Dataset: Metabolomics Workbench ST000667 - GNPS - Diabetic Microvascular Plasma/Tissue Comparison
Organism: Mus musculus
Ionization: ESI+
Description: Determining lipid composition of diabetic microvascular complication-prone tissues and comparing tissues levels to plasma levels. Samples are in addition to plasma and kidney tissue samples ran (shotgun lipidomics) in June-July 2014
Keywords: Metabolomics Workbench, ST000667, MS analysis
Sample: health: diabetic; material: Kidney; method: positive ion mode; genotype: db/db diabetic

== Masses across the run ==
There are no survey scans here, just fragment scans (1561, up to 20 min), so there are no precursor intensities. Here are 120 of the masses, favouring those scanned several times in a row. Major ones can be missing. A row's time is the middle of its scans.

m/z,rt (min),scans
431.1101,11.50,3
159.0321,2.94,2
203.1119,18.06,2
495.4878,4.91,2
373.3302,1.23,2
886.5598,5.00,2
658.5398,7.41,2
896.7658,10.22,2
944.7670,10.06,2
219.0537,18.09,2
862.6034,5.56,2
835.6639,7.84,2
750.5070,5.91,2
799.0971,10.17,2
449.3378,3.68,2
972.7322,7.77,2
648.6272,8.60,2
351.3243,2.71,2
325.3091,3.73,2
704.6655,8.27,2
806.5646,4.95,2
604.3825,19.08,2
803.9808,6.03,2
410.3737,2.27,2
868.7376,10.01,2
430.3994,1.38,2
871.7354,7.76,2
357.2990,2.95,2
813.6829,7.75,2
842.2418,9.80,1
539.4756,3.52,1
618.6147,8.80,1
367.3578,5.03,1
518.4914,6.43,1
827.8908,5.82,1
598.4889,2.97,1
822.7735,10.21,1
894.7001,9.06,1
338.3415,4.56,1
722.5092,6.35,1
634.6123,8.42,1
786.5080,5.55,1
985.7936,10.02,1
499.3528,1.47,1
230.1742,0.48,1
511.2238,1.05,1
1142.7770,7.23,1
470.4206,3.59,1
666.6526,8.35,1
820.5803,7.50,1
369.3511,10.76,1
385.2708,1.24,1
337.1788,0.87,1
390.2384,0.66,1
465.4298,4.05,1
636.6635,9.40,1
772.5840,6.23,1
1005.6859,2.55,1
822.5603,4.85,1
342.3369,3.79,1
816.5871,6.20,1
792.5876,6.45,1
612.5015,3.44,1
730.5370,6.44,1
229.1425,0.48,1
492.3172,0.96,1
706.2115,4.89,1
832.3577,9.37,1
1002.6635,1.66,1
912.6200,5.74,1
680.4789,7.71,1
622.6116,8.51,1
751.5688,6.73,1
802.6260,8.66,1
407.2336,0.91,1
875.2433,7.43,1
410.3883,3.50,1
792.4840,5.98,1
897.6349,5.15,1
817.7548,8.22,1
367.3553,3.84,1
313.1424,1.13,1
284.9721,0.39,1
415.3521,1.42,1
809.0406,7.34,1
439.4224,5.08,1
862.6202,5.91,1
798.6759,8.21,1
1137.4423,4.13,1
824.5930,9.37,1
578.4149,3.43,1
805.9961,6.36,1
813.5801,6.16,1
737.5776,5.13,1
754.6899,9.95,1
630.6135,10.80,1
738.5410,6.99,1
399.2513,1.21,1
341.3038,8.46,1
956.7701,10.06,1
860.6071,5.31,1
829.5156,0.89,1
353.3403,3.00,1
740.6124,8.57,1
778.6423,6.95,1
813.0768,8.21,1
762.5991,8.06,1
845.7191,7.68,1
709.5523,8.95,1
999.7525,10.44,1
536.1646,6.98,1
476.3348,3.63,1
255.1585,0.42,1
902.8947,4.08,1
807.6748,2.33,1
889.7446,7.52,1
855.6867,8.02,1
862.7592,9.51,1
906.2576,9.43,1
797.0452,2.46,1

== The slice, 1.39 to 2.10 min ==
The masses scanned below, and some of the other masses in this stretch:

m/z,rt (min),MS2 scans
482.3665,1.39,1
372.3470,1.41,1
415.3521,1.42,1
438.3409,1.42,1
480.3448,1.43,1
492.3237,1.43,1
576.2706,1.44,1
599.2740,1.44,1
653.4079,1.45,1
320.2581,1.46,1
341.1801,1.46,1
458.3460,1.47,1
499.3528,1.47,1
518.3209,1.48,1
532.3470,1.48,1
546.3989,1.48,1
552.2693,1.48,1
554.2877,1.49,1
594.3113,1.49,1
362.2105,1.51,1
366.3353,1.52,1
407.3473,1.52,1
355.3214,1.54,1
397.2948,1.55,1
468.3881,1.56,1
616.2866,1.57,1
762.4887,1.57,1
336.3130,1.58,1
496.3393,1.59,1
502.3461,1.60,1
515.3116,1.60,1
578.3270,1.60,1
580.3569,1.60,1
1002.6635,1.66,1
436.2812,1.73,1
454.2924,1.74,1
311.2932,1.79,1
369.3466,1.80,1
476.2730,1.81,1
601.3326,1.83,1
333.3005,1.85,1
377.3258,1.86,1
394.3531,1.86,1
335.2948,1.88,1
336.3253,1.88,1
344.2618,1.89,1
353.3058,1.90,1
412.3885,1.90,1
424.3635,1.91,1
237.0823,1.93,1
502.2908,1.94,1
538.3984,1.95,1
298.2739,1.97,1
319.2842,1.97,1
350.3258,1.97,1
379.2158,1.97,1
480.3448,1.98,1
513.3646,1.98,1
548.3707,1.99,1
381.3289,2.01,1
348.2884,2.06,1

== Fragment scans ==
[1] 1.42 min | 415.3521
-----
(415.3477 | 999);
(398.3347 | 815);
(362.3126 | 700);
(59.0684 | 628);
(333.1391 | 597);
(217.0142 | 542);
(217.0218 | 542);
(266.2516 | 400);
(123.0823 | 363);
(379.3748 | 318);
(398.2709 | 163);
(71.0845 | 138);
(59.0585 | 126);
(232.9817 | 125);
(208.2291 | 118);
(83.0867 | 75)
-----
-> Neutral losses: HCl to 379.3748. Small ions: 83.0867 C6H11+, 71.0845 C5H11+.

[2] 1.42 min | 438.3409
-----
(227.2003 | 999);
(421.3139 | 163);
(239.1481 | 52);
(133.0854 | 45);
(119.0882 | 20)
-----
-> Neutral losses: NH3 to 421.3139. Fragment formulas: 421.3139 C22H45O7+, 239.1481 C10H23O6+, 227.2003 C14H27O2+. [M+NH4]+ of C22H44O7; probably CCCCCCCCCCCC(=O)OCCOCCOCCOCCOCCO or a near isomer. Likely class: Fatty Acyls.

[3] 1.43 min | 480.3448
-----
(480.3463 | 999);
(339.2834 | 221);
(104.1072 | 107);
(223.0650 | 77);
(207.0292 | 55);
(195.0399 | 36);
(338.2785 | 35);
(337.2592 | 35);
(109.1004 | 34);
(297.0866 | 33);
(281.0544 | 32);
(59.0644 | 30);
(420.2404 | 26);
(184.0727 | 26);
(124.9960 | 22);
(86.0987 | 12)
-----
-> Assigned product ions: 184.0727 C5H15NO4P+, 109.1004 C8H13+, 104.1072 C5H14NO+. Probably LPC O-16:1, C24H50NO6P, as [M+H]+.

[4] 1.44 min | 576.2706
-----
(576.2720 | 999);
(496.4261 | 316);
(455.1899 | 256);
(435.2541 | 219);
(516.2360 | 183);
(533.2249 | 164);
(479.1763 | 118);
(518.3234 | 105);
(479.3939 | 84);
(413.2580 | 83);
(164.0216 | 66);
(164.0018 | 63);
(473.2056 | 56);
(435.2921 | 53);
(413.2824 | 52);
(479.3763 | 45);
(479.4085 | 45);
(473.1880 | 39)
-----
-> Neutral losses: C2H8NO4P to 435.2541.

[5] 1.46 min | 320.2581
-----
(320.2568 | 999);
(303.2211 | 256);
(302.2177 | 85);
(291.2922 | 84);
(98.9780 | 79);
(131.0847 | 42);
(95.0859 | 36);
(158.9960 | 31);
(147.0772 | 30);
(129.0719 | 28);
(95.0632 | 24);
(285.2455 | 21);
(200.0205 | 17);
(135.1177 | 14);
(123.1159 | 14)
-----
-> Assigned product ions: 131.0847 C10H11+, 95.0859 C7H11+. Composition C20H34NO2+; not identified further.

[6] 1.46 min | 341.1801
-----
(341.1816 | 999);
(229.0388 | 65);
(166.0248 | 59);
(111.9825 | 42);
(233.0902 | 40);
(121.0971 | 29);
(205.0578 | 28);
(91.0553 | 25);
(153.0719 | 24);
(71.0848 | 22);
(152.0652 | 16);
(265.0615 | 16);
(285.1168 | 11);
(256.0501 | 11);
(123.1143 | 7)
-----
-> Small ions: 121.0971 C4H13N2O2+, 91.0553 C7H7+, 71.0848 C5H11+.

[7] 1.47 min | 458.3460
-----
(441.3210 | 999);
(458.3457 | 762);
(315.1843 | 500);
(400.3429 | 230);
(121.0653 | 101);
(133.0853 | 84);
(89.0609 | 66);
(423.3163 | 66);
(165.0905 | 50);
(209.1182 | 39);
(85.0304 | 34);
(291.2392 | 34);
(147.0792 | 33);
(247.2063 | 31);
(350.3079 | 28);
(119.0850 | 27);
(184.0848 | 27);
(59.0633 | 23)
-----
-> Assigned product ions: 441.3210 C25H45O6+, 400.3429 C23H46NO4+, 121.0653 C8H9O+. Composition C25H48NO6+; not identified further. Likely class: Benzene and substituted derivatives.

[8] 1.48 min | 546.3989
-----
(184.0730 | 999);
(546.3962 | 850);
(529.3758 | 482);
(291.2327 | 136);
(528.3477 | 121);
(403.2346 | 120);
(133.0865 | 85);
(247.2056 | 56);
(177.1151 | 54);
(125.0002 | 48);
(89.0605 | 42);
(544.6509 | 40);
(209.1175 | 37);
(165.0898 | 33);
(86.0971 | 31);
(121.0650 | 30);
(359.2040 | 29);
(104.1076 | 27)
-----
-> Neutral losses: NH3 to 529.3758.

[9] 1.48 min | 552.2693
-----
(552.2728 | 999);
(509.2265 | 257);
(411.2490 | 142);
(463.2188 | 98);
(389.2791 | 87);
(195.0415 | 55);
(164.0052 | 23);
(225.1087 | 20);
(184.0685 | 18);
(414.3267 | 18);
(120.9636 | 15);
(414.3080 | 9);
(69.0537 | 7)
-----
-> Assigned ions: 509.2265 C24H39NaO8P+, 225.1087 C10H18NaO4+. Tentative composition C26H44NNaO8P+.

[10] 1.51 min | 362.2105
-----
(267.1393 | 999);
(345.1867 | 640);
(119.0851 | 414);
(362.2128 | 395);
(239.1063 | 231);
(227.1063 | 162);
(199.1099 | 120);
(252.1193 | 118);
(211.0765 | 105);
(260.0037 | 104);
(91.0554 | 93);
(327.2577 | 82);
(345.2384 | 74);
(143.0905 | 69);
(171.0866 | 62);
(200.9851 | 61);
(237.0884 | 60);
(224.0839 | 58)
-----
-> Neutral losses: NH3 to 345.1867. Peaks explained: 345.1867 C24H25O2+, 267.1393 C18H19O2+. Tentative composition C24H28NO2+.

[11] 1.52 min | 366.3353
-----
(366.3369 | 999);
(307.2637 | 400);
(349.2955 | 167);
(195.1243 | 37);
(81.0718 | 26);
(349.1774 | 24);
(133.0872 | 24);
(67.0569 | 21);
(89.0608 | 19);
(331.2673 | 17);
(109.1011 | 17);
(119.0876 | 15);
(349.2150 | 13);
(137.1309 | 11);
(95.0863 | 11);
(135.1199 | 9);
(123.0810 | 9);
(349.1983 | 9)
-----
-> Neutral losses: C3H9N to 307.2637. Fragment formulas: 307.2637 C20H35O2+, 109.1011 C8H13+. Ion C23H44NO2+, likely [M]+ of C23H44NO2; structure open.

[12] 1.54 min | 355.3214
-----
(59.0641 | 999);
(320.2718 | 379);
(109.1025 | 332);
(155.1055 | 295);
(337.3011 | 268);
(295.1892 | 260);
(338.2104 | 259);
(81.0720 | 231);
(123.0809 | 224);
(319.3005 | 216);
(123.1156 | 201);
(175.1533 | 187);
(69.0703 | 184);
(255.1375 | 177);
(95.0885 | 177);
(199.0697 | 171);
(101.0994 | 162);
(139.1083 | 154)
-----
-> Neutral losses: 2 H2O to 319.3005. Small ions: 109.1025 C8H13+, 69.0703 C5H9+.

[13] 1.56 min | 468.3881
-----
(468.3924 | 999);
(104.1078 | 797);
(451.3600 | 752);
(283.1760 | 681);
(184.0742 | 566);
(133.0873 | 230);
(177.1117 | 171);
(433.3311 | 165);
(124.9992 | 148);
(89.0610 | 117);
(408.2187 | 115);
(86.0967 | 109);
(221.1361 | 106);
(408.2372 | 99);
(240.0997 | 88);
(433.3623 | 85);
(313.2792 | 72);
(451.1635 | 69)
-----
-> Small ions: 104.1078 C5H14NO+, 89.0610 C4H9O2+, 86.0967 C5H12N+.

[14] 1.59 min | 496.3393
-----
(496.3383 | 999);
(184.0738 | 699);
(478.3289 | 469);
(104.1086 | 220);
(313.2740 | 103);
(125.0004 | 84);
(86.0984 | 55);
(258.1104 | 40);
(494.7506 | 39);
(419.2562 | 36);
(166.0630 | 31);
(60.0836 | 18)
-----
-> Assigned ions: 478.3289 C24H49NO6P+, 419.2562 C21H40O6P+, 313.2740 C19H37O3+, 258.1104 C8H21NO6P+, 184.0738 C5H15NO4P+, 125.0004 C2H6O4P+. lysophosphatidylcholine; LPC 16:0; C24H50NO7P; [M+H]+.

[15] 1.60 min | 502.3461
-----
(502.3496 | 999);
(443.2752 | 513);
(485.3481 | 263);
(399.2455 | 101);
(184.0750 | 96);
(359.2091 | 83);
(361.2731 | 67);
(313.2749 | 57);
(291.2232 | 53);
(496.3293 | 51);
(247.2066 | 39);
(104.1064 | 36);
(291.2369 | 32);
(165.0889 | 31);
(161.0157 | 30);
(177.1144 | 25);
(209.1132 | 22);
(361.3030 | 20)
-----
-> Neutral losses: C3H9N to 443.2752. Small ions: 104.1064 C5H14NO+.

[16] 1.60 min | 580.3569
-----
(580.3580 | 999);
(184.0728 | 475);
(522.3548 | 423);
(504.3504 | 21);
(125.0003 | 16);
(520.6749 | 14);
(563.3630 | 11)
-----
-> Formula candidates: C28H55NO9P+, score 0.12.

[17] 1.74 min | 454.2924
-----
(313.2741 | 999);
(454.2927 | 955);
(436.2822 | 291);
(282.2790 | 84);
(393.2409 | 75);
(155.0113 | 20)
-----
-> Peaks explained: 436.2822 C21H43NO6P+, 313.2741 C19H37O3+. Lipid: LPE 16:0 (C21H44NO7P, [M+H]+).

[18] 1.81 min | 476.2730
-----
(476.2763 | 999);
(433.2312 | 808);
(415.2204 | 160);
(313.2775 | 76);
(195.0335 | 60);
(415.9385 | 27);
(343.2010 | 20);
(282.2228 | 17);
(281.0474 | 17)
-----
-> Comes out with scan 17, and together they fit one molecule, C21H44NO7P, as [M+H]+ there and [M+Na]+ here. Assigned product ions: 433.2312 C19H39NaO7P+, 415.2204 C19H37NaO6P+. Tentatively the lipid LPE 16:0 (C21H44NO7P, [M+Na]+).

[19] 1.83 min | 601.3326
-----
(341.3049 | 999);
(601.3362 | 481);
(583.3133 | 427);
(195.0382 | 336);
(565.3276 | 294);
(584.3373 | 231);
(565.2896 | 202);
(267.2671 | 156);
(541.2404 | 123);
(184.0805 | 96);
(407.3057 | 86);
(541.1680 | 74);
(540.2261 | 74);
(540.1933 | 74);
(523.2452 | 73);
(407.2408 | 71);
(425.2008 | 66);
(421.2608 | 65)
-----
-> Assigned product ions: 421.2608 C24H37O6+, 341.3049 C21H41O3+, 267.2671 C18H35O+. Tentatively the lipid LPI 18:0 (C27H53O12P, [M+H]+).

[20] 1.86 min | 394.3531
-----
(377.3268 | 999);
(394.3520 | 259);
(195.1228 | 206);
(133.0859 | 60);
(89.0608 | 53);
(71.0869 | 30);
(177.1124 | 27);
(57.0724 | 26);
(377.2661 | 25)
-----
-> Assigned product ions: 377.3268 C21H45O5+, 195.1228 C8H19O5+. Ion C21H48NO5+, likely [M+NH4]+ of C21H44O5; structure open. Likely class: Organooxygen compounds.
Structure candidates for C21H44O5 [M+NH4]+, most likely first: 2-[2-[2-(2-tridecoxyethoxy)ethoxy]ethoxy]ethanol, CCCCCCCCCCCCCOCCOCCOCCOCCO (26%) | 2-[2-[2-[2-(11-methyldodecoxy)ethoxy]ethoxy]ethoxy]ethanol, CC(C)CCCCCCCCCCOCCOCCOCCOCCO (3%) | none of these (71%)

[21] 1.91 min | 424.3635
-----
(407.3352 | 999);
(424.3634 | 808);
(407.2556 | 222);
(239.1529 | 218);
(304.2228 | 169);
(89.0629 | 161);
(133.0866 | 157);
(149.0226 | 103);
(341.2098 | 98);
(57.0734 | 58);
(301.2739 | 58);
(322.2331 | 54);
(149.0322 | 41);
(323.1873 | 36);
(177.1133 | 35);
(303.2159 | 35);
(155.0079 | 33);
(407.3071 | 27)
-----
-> [M+NH4]+ of C22H46O6; probably Laureth-5, CCCCCCCCCCCCOCCOCCOCCOCCOCCO or a near isomer. Likely class: Organooxygen compounds. A better scan would help confirm this.

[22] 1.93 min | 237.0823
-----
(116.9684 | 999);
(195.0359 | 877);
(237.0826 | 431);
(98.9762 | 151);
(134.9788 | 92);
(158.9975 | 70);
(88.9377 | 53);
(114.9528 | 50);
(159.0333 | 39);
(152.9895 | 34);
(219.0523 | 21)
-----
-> Likely inorganic or metal-containing ion.

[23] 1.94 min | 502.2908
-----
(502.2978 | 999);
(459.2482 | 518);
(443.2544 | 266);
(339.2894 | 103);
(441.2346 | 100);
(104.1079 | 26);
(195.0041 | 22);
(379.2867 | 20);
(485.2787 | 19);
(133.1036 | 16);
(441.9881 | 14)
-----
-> Tentative: LPE 18:1 (C23H46NO7P, [M+Na]+). Belongs to lysophosphatidylethanolamine.

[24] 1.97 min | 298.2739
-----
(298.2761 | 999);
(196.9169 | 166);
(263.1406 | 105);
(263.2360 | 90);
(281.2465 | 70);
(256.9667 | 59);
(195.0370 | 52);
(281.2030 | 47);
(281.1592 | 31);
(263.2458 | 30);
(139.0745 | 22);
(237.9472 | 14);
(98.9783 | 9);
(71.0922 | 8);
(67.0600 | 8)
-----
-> Fragment formulas: 281.2465 C18H33O2+, 263.2360 C18H31O+, 139.0745 C8H11O2+. Composition C18H36NO2+; not identified further.

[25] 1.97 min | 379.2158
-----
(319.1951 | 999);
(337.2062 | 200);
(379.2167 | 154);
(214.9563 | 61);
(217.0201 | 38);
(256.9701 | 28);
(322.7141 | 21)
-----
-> Neutral losses: C2H2O to 337.2062, C2H4O2 to 319.1951.

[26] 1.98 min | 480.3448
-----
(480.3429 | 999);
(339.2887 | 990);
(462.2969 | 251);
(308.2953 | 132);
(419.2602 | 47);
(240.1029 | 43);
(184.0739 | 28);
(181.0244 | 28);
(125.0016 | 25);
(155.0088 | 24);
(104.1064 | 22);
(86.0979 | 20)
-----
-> Assigned product ions: 339.2887 C21H39O3+, 308.2953 C20H38NO+. Tentative composition C24H51NO6P+.

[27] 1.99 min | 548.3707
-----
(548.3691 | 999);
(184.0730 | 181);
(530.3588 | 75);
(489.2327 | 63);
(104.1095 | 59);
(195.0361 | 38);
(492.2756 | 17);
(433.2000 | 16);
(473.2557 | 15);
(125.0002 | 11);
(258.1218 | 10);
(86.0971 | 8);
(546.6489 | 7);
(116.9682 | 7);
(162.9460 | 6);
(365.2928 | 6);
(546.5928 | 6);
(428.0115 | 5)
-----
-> Peaks explained: 530.3588 C28H53NO6P+, 184.0730 C5H15NO4P+, 125.0002 C2H6O4P+, 86.0971 C5H12N+. Tentatively the lipid LPC 20:2 (C28H54NO7P, [M+H]+).

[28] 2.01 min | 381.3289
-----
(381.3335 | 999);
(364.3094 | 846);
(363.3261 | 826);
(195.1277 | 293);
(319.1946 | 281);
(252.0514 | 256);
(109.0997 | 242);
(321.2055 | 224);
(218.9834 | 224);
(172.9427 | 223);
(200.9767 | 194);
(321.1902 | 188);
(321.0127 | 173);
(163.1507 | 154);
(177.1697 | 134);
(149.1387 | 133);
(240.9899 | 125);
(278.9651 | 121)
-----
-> Small ions: 149.1387 C5H17N4O+.

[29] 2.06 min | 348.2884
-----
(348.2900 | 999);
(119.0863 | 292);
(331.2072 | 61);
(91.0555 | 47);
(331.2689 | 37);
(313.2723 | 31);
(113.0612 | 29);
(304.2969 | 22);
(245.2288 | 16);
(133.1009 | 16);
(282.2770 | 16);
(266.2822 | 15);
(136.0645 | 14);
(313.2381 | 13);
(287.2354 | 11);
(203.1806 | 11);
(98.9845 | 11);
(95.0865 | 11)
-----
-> Fragments: 133.1009 C10H13+, 119.0863 C9H11+, 91.0555 C7H7+. Composition C22H38NO2+; not identified further.

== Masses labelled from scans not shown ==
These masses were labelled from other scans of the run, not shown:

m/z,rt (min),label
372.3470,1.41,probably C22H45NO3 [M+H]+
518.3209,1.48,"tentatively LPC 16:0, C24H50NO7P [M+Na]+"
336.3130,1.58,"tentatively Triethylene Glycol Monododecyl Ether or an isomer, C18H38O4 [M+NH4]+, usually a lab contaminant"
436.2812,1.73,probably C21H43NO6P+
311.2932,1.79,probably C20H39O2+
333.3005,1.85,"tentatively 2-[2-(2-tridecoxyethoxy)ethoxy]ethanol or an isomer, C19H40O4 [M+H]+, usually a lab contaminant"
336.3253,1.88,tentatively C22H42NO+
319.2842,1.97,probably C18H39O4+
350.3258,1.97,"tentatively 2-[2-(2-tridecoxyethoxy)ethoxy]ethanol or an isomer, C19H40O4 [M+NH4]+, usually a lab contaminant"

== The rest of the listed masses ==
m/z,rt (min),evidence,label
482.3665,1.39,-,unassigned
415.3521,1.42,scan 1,unassigned
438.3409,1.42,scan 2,"likely CCCCCCCCCCCC(=O)OCCOCCOCCOCCOCCO or an isomer, C22H44O7 [M+NH4]+, usually a lab contaminant"
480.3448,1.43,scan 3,"likely LPC O-16:1, C24H50NO6P [M+H]+"
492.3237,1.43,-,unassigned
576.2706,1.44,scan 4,unassigned
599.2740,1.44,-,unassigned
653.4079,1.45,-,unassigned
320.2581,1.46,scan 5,probably C20H34NO2+
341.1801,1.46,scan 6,unassigned
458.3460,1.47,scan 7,C25H48NO6+
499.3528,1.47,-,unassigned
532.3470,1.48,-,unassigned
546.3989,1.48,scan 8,unassigned
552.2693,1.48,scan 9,tentatively C26H44NNaO8P+
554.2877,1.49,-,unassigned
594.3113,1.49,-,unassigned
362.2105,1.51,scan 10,tentatively C24H28NO2+
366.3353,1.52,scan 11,probably C23H44NO2 [M]+
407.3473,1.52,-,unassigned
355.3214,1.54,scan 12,unassigned
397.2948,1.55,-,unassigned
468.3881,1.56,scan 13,unassigned
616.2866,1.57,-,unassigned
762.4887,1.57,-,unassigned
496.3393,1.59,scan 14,"LPC 16:0, C24H50NO7P [M+H]+"
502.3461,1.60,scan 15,unassigned
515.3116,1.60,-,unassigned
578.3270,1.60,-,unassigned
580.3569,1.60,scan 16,unassigned
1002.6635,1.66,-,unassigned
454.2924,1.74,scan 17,"LPE 16:0, C21H44NO7P [M+H]+"
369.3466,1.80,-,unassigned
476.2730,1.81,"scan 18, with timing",probably [M+Na]+ of the molecule that gives 454.2924 (LPE 16:0)
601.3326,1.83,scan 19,"tentatively LPI 18:0, C27H53O12P [M+H]+"
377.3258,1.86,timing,probably [M+H]+ of the molecule that gives 394.3531 (C21H44O5)
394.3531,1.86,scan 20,probably C21H44O5 [M+NH4]+
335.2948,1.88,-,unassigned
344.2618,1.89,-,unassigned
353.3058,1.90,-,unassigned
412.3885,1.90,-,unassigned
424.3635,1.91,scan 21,"likely Laureth-5 or an isomer, C22H46O6 [M+NH4]+, usually a lab contaminant"
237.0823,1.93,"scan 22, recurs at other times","probably an inorganic or metal-containing ion (perhaps background, or a peak's tail)"
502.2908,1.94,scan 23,"tentatively LPE 18:1 or an isomer, C23H46NO7P [M+Na]+"
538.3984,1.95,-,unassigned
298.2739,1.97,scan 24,probably C18H36NO2+
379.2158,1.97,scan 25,unassigned
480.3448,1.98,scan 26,tentatively C24H51NO6P+
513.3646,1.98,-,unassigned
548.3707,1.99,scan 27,"tentatively LPC 20:2, C28H54NO7P [M+H]+"
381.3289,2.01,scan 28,unassigned
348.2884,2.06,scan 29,C22H38NO2+

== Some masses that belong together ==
- At 1.74 min, 2 masses probably come from one molecule, LPE 16:0 (C21H44NO7P): 454.2924 [M+H]+ and 476.2730 [M+Na]+.
- At 1.86 min, 2 masses probably come from one molecule, C21H44O5: 394.3531 [M+NH4]+ and 377.3258 [M+H]+.